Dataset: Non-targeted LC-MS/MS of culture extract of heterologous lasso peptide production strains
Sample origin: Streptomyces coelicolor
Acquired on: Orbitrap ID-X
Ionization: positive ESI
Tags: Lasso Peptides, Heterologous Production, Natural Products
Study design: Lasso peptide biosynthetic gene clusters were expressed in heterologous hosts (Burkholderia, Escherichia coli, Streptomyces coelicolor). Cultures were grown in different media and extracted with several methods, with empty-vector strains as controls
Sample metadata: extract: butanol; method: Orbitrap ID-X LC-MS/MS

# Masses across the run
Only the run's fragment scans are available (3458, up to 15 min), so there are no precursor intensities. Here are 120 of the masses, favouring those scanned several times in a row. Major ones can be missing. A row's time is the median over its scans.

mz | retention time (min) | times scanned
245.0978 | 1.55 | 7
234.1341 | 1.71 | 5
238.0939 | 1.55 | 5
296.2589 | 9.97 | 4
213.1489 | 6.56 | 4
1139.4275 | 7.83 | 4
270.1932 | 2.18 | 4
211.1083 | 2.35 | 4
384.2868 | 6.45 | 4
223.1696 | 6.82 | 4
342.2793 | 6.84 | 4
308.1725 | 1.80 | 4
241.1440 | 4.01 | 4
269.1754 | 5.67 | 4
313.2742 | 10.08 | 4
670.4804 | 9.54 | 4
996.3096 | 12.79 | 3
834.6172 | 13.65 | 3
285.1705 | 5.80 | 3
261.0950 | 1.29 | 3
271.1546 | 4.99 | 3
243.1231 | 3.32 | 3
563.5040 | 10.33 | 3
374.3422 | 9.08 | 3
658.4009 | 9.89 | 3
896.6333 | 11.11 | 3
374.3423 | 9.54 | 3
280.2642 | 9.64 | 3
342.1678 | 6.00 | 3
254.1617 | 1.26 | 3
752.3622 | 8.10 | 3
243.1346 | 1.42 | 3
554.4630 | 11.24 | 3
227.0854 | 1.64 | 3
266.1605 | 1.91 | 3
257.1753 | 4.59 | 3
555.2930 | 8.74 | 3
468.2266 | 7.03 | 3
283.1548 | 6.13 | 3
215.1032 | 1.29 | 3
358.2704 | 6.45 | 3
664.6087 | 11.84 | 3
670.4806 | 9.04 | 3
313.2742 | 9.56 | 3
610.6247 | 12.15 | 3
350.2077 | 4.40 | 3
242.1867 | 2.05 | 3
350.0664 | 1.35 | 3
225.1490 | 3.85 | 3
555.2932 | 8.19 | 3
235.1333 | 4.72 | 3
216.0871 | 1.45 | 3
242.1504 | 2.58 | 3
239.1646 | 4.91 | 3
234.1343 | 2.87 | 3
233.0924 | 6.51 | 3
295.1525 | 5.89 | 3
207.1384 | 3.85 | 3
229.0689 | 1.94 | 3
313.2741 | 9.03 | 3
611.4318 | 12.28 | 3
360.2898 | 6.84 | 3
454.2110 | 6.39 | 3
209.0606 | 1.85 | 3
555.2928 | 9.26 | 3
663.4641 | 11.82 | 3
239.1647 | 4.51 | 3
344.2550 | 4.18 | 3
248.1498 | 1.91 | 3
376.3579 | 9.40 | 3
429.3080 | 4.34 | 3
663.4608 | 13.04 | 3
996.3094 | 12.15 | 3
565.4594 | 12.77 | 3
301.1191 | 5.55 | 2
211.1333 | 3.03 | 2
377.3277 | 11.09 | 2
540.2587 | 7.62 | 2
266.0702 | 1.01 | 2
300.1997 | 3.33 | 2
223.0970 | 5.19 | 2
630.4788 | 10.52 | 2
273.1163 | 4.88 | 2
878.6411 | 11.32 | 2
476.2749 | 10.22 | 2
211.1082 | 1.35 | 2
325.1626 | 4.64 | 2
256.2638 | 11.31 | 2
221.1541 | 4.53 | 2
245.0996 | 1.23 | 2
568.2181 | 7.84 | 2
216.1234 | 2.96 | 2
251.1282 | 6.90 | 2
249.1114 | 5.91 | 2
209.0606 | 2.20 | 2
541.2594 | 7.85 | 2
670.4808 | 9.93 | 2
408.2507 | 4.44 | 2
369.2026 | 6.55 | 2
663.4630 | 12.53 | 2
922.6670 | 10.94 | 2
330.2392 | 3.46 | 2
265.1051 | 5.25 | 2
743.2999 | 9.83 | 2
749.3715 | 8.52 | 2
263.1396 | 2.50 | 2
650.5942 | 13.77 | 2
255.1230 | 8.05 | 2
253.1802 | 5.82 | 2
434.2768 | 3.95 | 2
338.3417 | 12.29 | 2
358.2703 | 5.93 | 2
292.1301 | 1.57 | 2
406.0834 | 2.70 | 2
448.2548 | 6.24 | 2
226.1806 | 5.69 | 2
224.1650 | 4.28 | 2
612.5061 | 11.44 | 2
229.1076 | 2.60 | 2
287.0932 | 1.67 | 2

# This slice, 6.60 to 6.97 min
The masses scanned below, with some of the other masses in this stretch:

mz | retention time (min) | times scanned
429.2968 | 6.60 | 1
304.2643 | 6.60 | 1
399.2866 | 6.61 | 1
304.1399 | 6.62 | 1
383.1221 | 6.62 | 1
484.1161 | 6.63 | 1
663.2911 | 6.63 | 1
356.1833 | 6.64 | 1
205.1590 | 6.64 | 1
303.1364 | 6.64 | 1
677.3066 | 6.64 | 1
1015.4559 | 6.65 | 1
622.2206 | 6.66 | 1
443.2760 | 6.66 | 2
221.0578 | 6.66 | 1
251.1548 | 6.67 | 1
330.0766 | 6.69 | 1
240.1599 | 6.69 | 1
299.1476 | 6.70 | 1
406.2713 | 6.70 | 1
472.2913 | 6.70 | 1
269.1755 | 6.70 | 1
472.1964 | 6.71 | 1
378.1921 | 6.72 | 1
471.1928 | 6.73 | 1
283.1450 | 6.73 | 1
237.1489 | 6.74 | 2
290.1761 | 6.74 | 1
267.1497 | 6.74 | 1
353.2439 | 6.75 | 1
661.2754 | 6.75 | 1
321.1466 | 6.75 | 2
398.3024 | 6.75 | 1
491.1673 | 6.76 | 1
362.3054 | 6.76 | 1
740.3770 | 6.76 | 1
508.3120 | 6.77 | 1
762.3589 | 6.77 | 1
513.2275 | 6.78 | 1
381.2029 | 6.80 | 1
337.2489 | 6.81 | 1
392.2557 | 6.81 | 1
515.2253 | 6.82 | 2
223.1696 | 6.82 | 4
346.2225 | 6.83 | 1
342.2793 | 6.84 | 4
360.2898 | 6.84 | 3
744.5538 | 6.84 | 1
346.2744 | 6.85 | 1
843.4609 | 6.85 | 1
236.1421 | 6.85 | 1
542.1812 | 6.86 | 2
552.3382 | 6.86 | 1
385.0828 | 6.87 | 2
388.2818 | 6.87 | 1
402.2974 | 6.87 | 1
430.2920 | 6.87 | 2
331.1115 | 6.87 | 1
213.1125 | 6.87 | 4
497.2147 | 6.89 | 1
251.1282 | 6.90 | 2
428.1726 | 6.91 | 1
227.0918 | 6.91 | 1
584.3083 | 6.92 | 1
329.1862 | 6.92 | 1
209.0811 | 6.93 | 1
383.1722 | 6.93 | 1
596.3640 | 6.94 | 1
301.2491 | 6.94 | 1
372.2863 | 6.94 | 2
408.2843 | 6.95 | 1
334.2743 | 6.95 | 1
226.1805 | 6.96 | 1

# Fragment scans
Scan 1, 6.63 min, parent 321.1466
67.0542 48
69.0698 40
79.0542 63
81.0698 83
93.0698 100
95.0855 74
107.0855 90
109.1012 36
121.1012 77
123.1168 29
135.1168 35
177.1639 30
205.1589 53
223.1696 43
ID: Level 4: C16H26KO4+.

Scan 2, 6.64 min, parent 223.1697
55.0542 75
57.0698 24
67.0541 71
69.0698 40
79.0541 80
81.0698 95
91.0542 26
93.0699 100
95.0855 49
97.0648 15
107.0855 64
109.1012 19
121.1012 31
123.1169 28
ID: Composition C14H23O2+; not identified further.

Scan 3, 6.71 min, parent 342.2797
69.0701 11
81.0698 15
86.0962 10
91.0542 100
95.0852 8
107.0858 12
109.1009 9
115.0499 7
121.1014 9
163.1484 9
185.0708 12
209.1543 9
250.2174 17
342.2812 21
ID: C23H36NO+; most likely C23H35NO as [M+H]+. No structure assigned.

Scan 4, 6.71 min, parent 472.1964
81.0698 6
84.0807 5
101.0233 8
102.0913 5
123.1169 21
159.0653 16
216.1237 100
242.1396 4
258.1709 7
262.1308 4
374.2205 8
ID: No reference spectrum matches. Ranked ion formulas (unconfirmed): C25H30NO8+ 0.73. Small ions: 159.0653 C7H11O4+, 123.1169 C9H15+, 102.0913 C5H12NO+, 101.0233 C4H5O3+, 81.0698 C6H9+.

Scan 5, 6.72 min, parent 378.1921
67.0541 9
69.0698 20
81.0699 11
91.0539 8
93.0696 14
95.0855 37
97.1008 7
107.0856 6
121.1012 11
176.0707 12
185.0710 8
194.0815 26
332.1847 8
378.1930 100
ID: Best ion formula, uncertain: C20H28NO6+.

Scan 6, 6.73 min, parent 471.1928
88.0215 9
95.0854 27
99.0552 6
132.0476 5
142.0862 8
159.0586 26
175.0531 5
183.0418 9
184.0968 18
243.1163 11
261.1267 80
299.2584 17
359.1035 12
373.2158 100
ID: Best ion formula, uncertain: C18H36N2O8PS+.
Structure candidates for C18H35N2O8PS [M+H]+, most likely first: CCCCCCC(=O)SCCNC(=O)CCNC(=O)C(O)C(C)(C)COP(=O)(O)O 29% | something else 71%

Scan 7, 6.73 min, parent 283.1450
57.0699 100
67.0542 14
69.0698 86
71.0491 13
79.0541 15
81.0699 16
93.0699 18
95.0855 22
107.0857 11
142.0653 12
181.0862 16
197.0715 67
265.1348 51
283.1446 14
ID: C17H19N2O2+; most likely C17H18N2O2 as [M+H]+. No structure assigned.

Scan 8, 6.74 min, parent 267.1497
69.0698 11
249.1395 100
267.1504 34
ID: Composition C17H19N2O+; not identified further.

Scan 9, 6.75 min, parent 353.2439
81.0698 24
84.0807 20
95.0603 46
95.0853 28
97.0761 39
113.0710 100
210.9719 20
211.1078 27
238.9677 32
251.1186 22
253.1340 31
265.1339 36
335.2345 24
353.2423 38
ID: Best ion formula, uncertain: C19H33N2O4+.

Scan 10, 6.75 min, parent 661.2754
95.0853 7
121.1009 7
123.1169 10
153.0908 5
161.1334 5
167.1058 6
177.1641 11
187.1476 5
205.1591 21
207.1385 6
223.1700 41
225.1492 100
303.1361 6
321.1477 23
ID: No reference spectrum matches. No confident formula. Small ions: 123.1169 C9H15+, 121.1009 C9H13+, 95.0853 C7H11+.

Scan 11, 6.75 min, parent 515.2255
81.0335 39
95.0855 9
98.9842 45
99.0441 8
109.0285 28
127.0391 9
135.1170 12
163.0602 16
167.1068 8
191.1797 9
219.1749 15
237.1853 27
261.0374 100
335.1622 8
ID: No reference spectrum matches. Ranked ion formulas (unconfirmed): C21H40O12P+ 0.78; C26H36NaO9+ 0.20. Top candidate: [M+H]+ of C21H39O12P. Small ions: 163.0602 C6H11O5+, 135.1170 C10H15+, 109.0285 C6H5O2+, 95.0855 C7H11+, 81.0335 C5H5O+. Commonly read as 163.0602 (hexose oxonium), though other structures fit.

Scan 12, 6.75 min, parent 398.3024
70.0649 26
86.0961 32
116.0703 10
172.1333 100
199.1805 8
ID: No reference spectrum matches. Ranked ion formulas (unconfirmed): C21H40N3O4+ 0.85. Top candidate: [M+H]+ of C21H39N3O4. Small ions: 172.1333 C9H18NO2+, 116.0703 C5H10NO2+, 86.0961 C5H12N+, 70.0649 C4H8N+. Commonly read as 86.0961 (leucine or isoleucine immonium), 70.0649 (proline immonium), though other structures fit.

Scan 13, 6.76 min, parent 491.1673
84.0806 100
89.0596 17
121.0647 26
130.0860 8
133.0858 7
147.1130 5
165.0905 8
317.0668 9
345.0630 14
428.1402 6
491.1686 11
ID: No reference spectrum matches. Ranked ion formulas (unconfirmed): C24H31N2O5S2+ 0.21. Small ions: 133.0858 C6H13O3+, 130.0860 C6H12NO2+, 121.0647 C8H9O+, 89.0596 C4H9O2+, 84.0806 C5H10N+. Commonly read as 89.0596 (polyethylene glycol unit), 84.0806 (lysine or pipecolate immonium), though other structures fit.

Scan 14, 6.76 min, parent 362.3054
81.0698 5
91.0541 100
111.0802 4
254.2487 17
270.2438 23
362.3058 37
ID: Likely C[N+](C)(CCCCCCCCCCCCCC(=O)O)Cc1ccccc1 or a close isomer (C23H40NO2, [M]+).

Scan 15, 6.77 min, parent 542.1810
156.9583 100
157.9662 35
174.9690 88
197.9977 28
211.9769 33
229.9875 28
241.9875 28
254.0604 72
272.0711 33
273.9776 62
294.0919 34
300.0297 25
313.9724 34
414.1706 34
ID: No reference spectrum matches. Ranked ion formulas (unconfirmed): C23H32N3O10S+ 0.19.

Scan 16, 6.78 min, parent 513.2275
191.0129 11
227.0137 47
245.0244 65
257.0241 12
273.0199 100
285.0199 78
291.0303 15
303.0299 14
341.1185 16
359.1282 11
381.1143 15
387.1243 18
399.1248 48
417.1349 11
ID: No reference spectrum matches. Ranked ion formulas (unconfirmed): C27H38NaO6S+ 0.15.

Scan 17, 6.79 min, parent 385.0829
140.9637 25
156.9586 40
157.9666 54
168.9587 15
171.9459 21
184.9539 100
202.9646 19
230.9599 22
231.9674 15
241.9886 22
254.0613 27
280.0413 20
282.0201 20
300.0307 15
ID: Reads as inorganic or metal-containing ion.

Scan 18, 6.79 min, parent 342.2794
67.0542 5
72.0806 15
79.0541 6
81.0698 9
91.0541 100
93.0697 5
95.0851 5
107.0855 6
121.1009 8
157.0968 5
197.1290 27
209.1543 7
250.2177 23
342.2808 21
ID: Composition C23H36NO+; not identified further.

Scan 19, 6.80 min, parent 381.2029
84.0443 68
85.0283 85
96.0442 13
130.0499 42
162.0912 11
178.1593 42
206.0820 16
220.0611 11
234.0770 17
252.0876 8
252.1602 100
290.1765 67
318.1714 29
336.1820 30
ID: Best ion formula, uncertain: C19H29N2O6+. Class: Carboxylic acids and derivatives.

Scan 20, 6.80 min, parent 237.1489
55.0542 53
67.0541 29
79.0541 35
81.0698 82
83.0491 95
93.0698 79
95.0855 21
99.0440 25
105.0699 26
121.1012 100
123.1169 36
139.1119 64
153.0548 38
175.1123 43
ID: Composition C14H21O3+; not identified further.

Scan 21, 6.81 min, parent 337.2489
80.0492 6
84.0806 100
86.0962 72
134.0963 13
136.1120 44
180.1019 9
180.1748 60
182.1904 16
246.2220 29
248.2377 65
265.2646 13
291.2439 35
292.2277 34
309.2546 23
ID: Composition C19H33N2O3+; not identified further.

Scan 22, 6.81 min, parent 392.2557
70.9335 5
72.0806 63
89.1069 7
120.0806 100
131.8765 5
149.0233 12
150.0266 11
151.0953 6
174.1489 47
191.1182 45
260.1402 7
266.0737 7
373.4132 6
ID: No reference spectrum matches. Ranked ion formulas (unconfirmed): C21H34N3O4+ 0.25. Small ions: 174.1489 C9H20NO2+, 120.0806 C8H10N+, 89.1069 C4H13N2+, 72.0806 C4H10N+. Commonly read as 120.0806 (phenylalanine immonium), though other structures fit.

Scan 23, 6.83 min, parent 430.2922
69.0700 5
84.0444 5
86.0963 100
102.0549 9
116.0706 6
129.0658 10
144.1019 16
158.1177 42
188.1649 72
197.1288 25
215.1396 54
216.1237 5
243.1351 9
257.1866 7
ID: C21H40N3O6+; most likely C21H39N3O6 as [M+H]+. No structure assigned. Class: Polypeptides.

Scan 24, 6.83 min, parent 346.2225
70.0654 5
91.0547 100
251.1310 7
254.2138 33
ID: Best ion formula, uncertain: C17H32NO6+.
Structure candidates for C17H28O6 [M+NH4]+, most likely first: OCCOCCOCCOCCOCCOCc1ccccc1 47% | something else 53%

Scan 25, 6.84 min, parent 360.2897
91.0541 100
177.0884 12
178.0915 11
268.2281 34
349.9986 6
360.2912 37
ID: Composition C23H38NO2+; not identified further.

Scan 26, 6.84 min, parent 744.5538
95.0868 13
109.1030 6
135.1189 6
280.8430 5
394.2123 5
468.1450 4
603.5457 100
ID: Best ion formula, uncertain: C41H79NO8P+. Class: Glycerophospholipids.

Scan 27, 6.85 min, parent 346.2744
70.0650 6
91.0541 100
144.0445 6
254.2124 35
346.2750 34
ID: Composition C22H36NO2+; not identified further.

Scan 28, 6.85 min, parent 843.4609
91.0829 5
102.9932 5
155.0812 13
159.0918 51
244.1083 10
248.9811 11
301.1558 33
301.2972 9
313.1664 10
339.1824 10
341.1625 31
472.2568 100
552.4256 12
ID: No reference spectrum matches. No confident formula. Small ions: 159.0918 C10H11N2+, 155.0812 C7H11N2O2+. Commonly read as 159.0918 (tryptophan immonium), though other structures fit.

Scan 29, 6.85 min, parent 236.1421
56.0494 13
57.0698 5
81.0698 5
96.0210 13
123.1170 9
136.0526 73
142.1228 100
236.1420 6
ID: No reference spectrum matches. No confident formula. Small ions: 142.1228 C8H16NO+, 81.0698 C6H9+, 57.0698 C4H9+, 56.0494 C3H6N+.

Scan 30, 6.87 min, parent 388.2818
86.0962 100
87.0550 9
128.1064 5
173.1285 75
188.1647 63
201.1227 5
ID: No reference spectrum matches. Ranked ion formulas (unconfirmed): C19H38N3O5+ 0.71. Top candidate: [M+H]+ of C19H37N3O5. Small ions: 173.1285 C8H17N2O2+, 87.0550 C3H7N2O+, 86.0962 C5H12N+. Commonly read as 86.0962 (leucine or isoleucine immonium), though other structures fit.

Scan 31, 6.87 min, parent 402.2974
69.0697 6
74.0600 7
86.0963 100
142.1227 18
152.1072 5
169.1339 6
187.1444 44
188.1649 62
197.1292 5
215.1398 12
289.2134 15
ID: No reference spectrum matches. Ranked ion formulas (unconfirmed): C20H40N3O5+ 0.23. Small ions: 169.1339 C9H17N2O+, 142.1227 C8H16NO+, 86.0963 C5H12N+, 74.0600 C3H8NO+, 69.0697 C5H9+. Commonly read as 86.0963 (leucine or isoleucine immonium), though other structures fit.

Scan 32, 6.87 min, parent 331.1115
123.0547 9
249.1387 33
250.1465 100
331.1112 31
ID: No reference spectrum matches. Ranked ion formulas (unconfirmed): C17H19N2O3S+ 0.83. Top candidate: [M+H]+ of C17H18N2O3S.

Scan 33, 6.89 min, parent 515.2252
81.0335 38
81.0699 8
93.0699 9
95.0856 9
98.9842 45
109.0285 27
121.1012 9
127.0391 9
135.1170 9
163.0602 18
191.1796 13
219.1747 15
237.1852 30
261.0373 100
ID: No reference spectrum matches. Ranked ion formulas (unconfirmed): C21H40O12P+ 0.68; C26H36NaO9+ 0.28. Top candidate: [M+H]+ of C21H39O12P. Small ions: 163.0602 C6H11O5+, 127.0391 C6H7O3+, 121.1012 C9H13+, 109.0285 C6H5O2+, 81.0335 C5H5O+. Commonly read as 163.0602 (hexose oxonium), though other structures fit.

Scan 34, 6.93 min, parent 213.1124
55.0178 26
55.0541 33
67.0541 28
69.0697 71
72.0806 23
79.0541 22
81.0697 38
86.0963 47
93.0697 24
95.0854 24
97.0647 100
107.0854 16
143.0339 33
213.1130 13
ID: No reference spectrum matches. No confident formula. Losses from the precursor: C5H8O4 to 81.0697, C6H10O4 to 67.0541. Small ions: 143.0339 C6H7O4+, 97.0647 C6H9O+, 81.0697 C6H9+, 69.0697 C5H9+, 55.0541 C4H7+.

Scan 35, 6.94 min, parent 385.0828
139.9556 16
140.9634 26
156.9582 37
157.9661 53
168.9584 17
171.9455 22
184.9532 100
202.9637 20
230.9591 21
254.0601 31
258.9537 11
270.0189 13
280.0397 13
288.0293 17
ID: Reads as inorganic or metal-containing ion.

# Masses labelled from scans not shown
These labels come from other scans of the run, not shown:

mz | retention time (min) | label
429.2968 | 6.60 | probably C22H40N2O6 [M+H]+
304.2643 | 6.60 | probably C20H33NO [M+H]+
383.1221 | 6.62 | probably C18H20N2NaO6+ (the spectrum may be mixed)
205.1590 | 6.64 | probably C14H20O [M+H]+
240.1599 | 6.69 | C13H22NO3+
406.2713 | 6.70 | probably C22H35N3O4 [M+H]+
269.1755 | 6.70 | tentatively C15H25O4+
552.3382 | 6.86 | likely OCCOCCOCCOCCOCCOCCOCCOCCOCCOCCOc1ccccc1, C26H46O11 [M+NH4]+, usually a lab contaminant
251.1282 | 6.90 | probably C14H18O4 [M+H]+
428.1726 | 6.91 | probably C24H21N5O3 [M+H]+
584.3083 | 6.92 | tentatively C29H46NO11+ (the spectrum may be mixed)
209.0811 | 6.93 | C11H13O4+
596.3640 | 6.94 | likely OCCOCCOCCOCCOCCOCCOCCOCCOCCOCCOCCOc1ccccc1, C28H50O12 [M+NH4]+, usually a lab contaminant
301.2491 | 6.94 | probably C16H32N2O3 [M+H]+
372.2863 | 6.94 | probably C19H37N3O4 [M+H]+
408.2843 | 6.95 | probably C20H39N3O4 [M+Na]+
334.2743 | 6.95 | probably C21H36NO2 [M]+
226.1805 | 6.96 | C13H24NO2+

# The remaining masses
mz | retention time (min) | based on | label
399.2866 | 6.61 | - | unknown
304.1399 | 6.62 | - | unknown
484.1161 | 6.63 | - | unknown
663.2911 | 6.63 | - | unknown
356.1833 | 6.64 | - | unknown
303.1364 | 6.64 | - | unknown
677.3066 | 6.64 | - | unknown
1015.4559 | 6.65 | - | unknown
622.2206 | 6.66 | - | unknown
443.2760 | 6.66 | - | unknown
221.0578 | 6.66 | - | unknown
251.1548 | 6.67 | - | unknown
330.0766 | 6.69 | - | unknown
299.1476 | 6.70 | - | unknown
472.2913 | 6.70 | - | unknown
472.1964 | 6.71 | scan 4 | unknown
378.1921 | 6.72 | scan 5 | tentatively C20H28NO6+
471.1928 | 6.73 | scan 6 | tentatively C18H36N2O8PS+
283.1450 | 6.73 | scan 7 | probably C17H18N2O2 [M+H]+
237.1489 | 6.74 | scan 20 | C14H21O3+
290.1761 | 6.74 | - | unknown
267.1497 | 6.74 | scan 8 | C17H19N2O+
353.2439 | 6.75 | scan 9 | tentatively C19H33N2O4+
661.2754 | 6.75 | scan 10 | unknown
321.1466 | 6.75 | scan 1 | C16H26KO4+
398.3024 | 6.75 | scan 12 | unknown
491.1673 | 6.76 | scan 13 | unknown
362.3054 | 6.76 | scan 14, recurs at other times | likely C[N+](C)(CCCCCCCCCCCCCC(=O)O)Cc1ccccc1 or an isomer, C23H40NO2 [M]+ (perhaps background, or a peak's tail)
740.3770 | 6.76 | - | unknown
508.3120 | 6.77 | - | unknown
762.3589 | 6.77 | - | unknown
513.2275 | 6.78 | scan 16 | unknown
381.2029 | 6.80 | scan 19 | tentatively C19H29N2O6+
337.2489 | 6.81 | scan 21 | C19H33N2O3+
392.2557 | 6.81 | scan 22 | unknown
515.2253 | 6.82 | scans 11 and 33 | unknown
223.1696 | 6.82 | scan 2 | C14H23O2+
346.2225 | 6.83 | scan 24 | tentatively C17H32NO6+
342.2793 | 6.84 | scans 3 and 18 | probably C23H35NO [M+H]+
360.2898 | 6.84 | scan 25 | C23H38NO2+
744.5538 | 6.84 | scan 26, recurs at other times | tentatively C41H79NO8P+ (perhaps background, or a peak's tail)
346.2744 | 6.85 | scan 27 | C22H36NO2+
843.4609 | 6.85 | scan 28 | unknown
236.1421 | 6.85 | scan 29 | unknown
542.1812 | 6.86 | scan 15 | unknown
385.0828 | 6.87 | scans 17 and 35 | probably an inorganic or metal-containing ion
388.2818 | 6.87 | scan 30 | unknown
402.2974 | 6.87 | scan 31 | unknown
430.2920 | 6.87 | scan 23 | probably C21H39N3O6 [M+H]+
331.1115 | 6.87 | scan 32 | unknown
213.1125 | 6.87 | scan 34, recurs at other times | unknown (perhaps background, or a peak's tail)
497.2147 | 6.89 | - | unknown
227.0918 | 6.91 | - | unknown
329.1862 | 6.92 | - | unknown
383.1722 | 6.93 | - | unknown